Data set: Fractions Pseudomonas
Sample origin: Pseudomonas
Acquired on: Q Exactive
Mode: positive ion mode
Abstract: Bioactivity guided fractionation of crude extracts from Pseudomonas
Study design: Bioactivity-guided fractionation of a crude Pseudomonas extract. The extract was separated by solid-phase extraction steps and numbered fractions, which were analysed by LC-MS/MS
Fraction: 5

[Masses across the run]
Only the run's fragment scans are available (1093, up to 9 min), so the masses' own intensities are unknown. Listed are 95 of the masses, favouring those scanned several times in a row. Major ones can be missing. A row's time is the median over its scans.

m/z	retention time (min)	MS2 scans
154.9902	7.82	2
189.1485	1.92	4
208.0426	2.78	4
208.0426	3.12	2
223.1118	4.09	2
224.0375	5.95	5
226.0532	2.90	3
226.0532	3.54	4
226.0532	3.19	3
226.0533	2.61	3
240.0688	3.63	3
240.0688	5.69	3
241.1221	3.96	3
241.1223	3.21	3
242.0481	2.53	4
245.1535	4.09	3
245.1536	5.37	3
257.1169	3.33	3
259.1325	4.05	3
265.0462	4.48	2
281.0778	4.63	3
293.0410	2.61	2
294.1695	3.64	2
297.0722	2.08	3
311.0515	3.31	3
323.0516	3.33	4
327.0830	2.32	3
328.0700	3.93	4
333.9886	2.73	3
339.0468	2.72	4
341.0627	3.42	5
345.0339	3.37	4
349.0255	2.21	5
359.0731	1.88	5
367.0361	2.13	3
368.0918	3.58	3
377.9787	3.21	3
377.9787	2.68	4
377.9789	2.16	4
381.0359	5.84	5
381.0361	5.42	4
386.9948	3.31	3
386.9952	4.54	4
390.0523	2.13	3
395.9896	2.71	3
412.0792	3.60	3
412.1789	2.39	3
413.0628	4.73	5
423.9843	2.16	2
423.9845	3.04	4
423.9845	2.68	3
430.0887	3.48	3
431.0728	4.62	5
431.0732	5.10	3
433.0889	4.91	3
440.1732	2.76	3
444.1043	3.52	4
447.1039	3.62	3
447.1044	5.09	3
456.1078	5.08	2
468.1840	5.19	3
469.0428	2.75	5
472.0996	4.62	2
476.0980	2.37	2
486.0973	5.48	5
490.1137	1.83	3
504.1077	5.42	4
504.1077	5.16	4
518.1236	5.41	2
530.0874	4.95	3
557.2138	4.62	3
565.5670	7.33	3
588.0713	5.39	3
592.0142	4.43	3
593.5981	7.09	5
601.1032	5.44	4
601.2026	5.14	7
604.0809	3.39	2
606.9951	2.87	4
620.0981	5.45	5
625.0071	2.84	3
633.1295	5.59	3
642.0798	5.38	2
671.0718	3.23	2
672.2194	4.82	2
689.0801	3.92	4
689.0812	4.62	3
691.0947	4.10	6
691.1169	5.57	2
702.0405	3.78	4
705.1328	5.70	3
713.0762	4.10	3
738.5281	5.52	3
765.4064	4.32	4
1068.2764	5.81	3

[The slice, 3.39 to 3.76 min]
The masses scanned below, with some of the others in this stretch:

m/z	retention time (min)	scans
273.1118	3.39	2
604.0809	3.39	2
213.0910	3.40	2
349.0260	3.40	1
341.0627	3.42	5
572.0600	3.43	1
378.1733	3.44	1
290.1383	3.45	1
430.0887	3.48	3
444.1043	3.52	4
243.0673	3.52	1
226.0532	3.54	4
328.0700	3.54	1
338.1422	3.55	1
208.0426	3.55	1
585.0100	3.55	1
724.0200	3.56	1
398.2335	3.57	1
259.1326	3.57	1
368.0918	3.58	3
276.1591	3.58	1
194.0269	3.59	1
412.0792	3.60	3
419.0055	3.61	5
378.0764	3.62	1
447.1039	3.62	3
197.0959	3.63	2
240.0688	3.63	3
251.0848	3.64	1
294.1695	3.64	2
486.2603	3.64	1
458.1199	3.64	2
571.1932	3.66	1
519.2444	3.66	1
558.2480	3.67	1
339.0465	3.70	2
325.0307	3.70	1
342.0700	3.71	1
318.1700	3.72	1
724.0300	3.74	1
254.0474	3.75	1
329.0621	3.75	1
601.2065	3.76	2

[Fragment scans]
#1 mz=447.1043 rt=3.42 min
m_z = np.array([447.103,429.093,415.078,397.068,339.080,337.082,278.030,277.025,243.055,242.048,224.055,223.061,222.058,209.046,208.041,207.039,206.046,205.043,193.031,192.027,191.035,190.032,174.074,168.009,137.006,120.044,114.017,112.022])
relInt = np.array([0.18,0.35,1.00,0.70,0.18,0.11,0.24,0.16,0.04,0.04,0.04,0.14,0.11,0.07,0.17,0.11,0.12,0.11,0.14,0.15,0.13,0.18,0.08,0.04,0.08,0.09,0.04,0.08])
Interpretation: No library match. No confident formula. Precursor loses H2O to 429.093, CH4O to 415.078.

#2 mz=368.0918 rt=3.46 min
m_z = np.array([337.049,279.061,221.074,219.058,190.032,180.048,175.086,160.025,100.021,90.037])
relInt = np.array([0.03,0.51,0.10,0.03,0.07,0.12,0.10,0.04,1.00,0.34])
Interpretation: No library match. Ranked ion formulas (unconfirmed): C15H18N3O6S+, score 0.38.

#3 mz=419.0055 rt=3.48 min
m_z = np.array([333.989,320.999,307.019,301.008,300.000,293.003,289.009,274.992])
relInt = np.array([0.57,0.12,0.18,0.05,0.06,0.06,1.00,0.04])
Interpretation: Probably not a sample metabolite as such: iron adduct ion, FeC17H15O9+.

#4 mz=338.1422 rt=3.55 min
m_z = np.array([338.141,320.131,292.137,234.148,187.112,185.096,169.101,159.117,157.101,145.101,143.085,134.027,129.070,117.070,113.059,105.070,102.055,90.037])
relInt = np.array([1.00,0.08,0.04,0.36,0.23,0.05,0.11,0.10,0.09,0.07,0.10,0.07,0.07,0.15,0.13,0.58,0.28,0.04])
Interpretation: The ion is C17H24NO4S+.
Fragment ions:
  90.037 C3H8NS+
  102.055 C4H8NO2+
  105.070 C8H9+
  113.059 C6H9O2+
  117.070 C9H9+
  129.070 C10H9+
  134.027 C4H8NO2S+
  143.085 C11H11+
  145.101 C11H13+
  157.101 C12H13+
  159.117 C12H15+
  169.101 C13H13+
  185.096 C13H13O+
  187.112 C13H15O+
  234.148 C14H20NO2+
  292.137 C16H22NO2S+ (CH2O2 lost)
  320.131 C17H22NO3S+ (H2O lost)
  338.141 precursor

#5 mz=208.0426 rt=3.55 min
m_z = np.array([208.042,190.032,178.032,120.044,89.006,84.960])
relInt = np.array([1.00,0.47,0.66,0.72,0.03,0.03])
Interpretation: The ion is C10H10NO2S+.
Fragment ions:
  89.006 C3H5OS+
  120.044 C7H6NO+ (C3H4OS lost)
  178.032 C9H8NOS+ (CH2O lost)
  190.032 C10H8NOS+ (H2O lost)
  208.042 precursor

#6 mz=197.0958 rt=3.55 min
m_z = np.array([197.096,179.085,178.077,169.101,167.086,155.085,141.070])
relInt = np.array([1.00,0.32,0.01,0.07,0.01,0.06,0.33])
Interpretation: The ion is C14H13O+.
Fragment ions:
  141.070 C11H9+ (C3H4O lost)
  155.085 C12H11+ (C2H2O lost)
  169.101 C13H13+ (CO lost)
  179.085 C14H11+ (H2O lost)
  197.096 precursor

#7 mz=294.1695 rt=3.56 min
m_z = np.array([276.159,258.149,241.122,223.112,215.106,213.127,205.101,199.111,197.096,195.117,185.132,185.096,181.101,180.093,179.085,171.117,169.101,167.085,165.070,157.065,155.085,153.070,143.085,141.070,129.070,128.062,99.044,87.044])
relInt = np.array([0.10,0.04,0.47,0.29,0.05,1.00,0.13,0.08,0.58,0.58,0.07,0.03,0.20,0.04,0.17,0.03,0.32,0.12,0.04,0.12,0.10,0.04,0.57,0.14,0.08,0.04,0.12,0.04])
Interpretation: The ion is C16H24NO4+.
Fragment ions:
  87.044 C4H7O2+
  99.044 C5H7O2+
  129.070 C10H9+
  141.070 C11H9+
  143.085 C11H11+
  153.070 C12H9+
  155.085 C12H11+
  157.065 C11H9O+
  165.070 C13H9+
  167.085 C13H11+
  169.101 C13H13+
  179.085 C14H11+
  181.101 C14H13+
  185.132 C14H17+
  195.117 C15H15+
  197.096 C14H13O+
  199.111 C14H15O+
  205.101 C16H13+
  213.127 C15H17O+
  215.106 C14H15O2+
  223.112 C16H15O+
  241.122 C16H17O2+ (2 H2O + NH3 lost)
  276.159 C16H22NO3+ (H2O lost)

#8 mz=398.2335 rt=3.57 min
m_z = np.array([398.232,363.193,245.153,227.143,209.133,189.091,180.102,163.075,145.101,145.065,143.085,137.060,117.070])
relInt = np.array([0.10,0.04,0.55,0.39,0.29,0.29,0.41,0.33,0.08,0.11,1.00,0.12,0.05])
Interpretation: The ion is C24H32NO4+.
Fragment ions:
  117.070 C9H9+
  137.060 C8H9O2+
  143.085 C11H11+
  145.065 C10H9O+
  145.101 C11H13+
  163.075 C10H11O2+
  180.102 C10H14NO2+
  189.091 C12H13O2+
  209.133 C16H17+
  227.143 C16H19O+
  245.153 C16H21O2+
  398.232 precursor

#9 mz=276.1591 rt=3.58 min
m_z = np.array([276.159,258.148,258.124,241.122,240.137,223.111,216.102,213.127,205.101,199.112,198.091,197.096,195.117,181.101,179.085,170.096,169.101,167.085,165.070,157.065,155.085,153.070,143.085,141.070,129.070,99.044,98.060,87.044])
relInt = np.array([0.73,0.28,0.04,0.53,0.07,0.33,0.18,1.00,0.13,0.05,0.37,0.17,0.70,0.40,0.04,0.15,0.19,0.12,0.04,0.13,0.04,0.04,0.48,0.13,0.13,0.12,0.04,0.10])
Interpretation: The ion is C16H22NO3+.
Fragment ions:
  87.044 C4H7O2+
  99.044 C5H7O2+
  129.070 C10H9+
  141.070 C11H9+
  143.085 C11H11+
  157.065 C11H9O+
  167.085 C13H11+
  169.101 C13H13+
  170.096 C12H12N+
  179.085 C14H11+
  181.101 C14H13+
  195.117 C15H15+
  197.096 C14H13O+
  198.091 C13H12NO+
  199.112 C14H15O+ (C2H7NO2 lost)
  205.101 C16H13+
  213.127 C15H17O+ (CH5NO2 lost)
  216.102 C13H14NO2+ (C3H8O lost)
  223.111 C16H15O+ (2 H2O + NH3 lost)
  240.137 C16H18NO+ (2 H2O lost)
  241.122 C16H17O2+ (H2O + NH3 lost)
  258.148 C16H20NO2+ (H2O lost)
  276.159 precursor

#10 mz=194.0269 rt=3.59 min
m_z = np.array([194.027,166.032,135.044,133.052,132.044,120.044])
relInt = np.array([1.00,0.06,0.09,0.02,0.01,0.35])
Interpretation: The ion is C9H8NO2S+.
Fragment ions:
  120.044 C7H6NO+ (C2H2OS lost)
  135.044 C8H7O2+ (CHNS lost)
  166.032 C8H8NOS+ (CO lost)
  194.027 precursor

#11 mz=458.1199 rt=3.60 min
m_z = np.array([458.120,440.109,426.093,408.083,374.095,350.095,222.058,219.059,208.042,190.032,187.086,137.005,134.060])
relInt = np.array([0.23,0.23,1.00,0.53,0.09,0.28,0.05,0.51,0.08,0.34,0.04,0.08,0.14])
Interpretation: Likely formula C22H23N3O4S2 ([M+H]+, ion C22H24N3O4S2+).
Fragment ions:
  134.060 C8H8NO+
  137.005 C7H5OS+
  190.032 C10H8NOS+
  208.042 C10H10NO2S+
  219.059 C11H11N2OS+
  222.058 C11H12NO2S+
  350.095 C19H16N3O2S+
  374.095 C21H16N3O2S+
  408.083 C21H18N3O2S2+
  426.093 C21H20N3O3S2+ (CH4O lost)
  440.109 C22H22N3O3S2+ (H2O lost)
  458.120 precursor

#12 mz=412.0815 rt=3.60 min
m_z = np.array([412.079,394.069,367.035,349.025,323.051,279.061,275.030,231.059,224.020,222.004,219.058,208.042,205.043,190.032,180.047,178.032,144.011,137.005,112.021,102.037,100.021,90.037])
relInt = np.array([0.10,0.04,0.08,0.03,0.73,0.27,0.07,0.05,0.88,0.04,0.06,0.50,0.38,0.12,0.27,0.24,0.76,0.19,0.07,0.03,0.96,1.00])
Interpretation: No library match. Ranked ion formulas (unconfirmed): C16H18N3O8S+, score 0.65. Top candidate: [M+H]+ of C16H17N3O8S. Assuming C16H18N3O8S+: assigned product ions: 323.051 C13H11N2O8+, 279.061 C12H11N2O6+, 275.030 C12H7N2O6+, 231.059 C12H11N2OS+, 224.020 C9H6NO6+, 219.058 C11H11N2OS+, 208.042 C10H10NO2S+, 205.043 C10H9N2OS+, 190.032 C10H8NOS+, 180.047 C9H10NOS+, 178.032 C9H8NOS+, 144.011 C5H6NO2S+, 137.005 C7H5OS+, 112.021 C5H6NS+, 100.021 C4H6NS+, 90.037 C3H8NS+.

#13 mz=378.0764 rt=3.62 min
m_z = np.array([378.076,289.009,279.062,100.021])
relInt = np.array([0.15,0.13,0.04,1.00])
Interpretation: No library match. Ranked ion formulas (unconfirmed): C19H17NNaO4S+, score 0.08.

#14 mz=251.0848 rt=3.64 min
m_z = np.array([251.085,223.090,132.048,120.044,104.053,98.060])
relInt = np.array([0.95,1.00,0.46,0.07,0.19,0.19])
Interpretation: Likely formula C12H14N2O2S ([M+H]+, ion C12H15N2O2S+).
Fragment ions:
  98.060 C5H8NO+
  104.053 C4H10NS+
  120.044 C7H6NO+
  132.048 C5H10NOS+
  223.090 C11H15N2OS+ (CO lost)
  251.085 precursor

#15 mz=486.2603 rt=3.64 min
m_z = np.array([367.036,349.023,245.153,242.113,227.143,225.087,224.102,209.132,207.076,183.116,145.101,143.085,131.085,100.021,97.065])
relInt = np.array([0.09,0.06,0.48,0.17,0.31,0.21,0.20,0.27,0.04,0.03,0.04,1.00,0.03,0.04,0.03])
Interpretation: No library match. Ranked ion formulas (unconfirmed): C26H36N3O6+, score 0.29. Fragments with one fitting formula: 143.085 C11H11+.

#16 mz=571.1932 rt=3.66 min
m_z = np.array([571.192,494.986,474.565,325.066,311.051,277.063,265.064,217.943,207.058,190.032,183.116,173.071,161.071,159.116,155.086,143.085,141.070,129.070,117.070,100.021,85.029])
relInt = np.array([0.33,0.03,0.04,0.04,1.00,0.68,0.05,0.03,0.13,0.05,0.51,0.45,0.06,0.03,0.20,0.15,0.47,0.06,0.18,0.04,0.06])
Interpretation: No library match. Ranked ion formulas (unconfirmed): C29H35N2O6S2+, score 0.11. Fragments with one fitting formula: 155.086 C12H11+, 143.085 C11H11+, 141.070 C11H9+, 129.070 C10H9+, 117.070 C9H9+, 85.029 C4H5O2+.

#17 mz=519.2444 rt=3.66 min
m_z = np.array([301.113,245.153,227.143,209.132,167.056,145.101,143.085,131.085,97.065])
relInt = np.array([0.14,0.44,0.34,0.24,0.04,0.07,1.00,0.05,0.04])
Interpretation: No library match. Ranked ion formulas (unconfirmed): C24H39O12+, score 0.77; C25H35N4O8+, score 0.09. Top candidate: [M+H]+ of C24H38O12. Assuming C24H39O12+: fragment formulas: 301.113 C10H21O10+, 245.153 C16H21O2+, 227.143 C16H19O+, 209.132 C16H17+, 145.101 C11H13+, 143.085 C11H11+, 131.085 C10H11+.

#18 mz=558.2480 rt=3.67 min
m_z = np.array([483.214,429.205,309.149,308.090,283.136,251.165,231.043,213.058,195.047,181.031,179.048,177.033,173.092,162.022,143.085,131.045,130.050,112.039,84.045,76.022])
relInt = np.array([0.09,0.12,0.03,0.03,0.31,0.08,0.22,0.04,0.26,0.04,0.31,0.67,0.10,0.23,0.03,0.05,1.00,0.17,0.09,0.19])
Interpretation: Ion formula probably C25H40N3O9S+.
Fragment ions:
  76.022 C2H6NS+
  84.045 C4H6NO+
  112.039 C5H6NO2+
  130.050 C5H8NO3+
  131.045 C4H7N2O3+
  162.022 C5H8NO3S+
  173.092 C7H13N2O3+
  195.047 C10H11O2S+
  213.058 C10H13O3S+
  251.165 C15H23O3+
  283.136 C15H23O3S+
  429.205 C20H33N2O6S+
  483.214 C23H35N2O7S+ (C2H5NO2 lost)

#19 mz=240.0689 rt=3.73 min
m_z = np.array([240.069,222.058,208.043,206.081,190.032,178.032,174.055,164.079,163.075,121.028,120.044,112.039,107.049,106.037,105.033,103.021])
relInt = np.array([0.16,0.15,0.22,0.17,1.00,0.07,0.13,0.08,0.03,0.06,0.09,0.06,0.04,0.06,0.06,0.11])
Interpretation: Likely formula C11H13NO3S ([M+H]+, ion C11H14NO3S+).
Fragment ions:
  103.021 C4H7OS+
  105.033 C7H5O+
  112.039 C5H6NO2+
  120.044 C7H6NO+
  121.028 C7H5O2+
  174.055 C10H8NO2+
  178.032 C9H8NOS+ (C2H6O2 lost)
  190.032 C10H8NOS+
  206.081 C11H12NO3+ (H2S lost)
  208.043 C10H10NO2S+ (CH4O lost)
  222.058 C11H12NO2S+ (H2O lost)
  240.069 precursor

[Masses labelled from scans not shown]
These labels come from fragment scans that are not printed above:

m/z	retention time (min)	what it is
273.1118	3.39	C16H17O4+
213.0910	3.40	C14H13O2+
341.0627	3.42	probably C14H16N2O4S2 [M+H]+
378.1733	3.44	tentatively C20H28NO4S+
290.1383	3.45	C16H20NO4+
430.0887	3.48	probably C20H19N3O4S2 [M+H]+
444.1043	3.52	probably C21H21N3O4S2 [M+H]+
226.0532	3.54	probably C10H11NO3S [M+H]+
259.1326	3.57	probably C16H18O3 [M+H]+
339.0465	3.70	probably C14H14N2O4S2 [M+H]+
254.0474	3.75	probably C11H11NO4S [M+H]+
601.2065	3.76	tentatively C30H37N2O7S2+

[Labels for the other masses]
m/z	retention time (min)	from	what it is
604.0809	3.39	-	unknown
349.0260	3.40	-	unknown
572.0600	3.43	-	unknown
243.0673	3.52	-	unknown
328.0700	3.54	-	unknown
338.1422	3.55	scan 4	C17H24NO4S+
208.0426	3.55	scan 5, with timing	probably [M+H-H2O]+ of the molecule that gives 226.0532 (C10H11NO3S)
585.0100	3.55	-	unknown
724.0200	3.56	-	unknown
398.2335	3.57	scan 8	C24H32NO4+
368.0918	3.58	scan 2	unknown
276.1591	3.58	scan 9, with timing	probably [M+NH4]+ of the molecule that gives 259.1326 (C16H18O3)
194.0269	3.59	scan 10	C9H8NO2S+
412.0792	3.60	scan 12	unknown
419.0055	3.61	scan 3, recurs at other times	probably an iron adduct ion (perhaps background, or a peak's tail)
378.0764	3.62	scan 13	unknown
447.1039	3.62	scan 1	unknown
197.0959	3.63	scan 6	C14H13O+
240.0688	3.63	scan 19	probably C11H13NO3S [M+H]+
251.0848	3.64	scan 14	probably C12H14N2O2S [M+H]+
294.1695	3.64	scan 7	C16H24NO4+
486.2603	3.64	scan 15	unknown
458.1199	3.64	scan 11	probably C22H23N3O4S2 [M+H]+
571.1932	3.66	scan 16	unknown
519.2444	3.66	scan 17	unknown
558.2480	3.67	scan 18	tentatively C25H40N3O9S+
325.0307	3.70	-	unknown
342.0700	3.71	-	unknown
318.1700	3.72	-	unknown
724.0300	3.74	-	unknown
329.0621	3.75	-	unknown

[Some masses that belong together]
- At 3.54 min, 2 masses probably come from one molecule, C10H11NO3S: 226.0532 [M+H]+ and 208.0426 [M+H-H2O]+.
- At 3.57 min, 2 masses probably come from one molecule, C16H18O3: 259.1326 [M+H]+ and 276.1591 [M+NH4]+.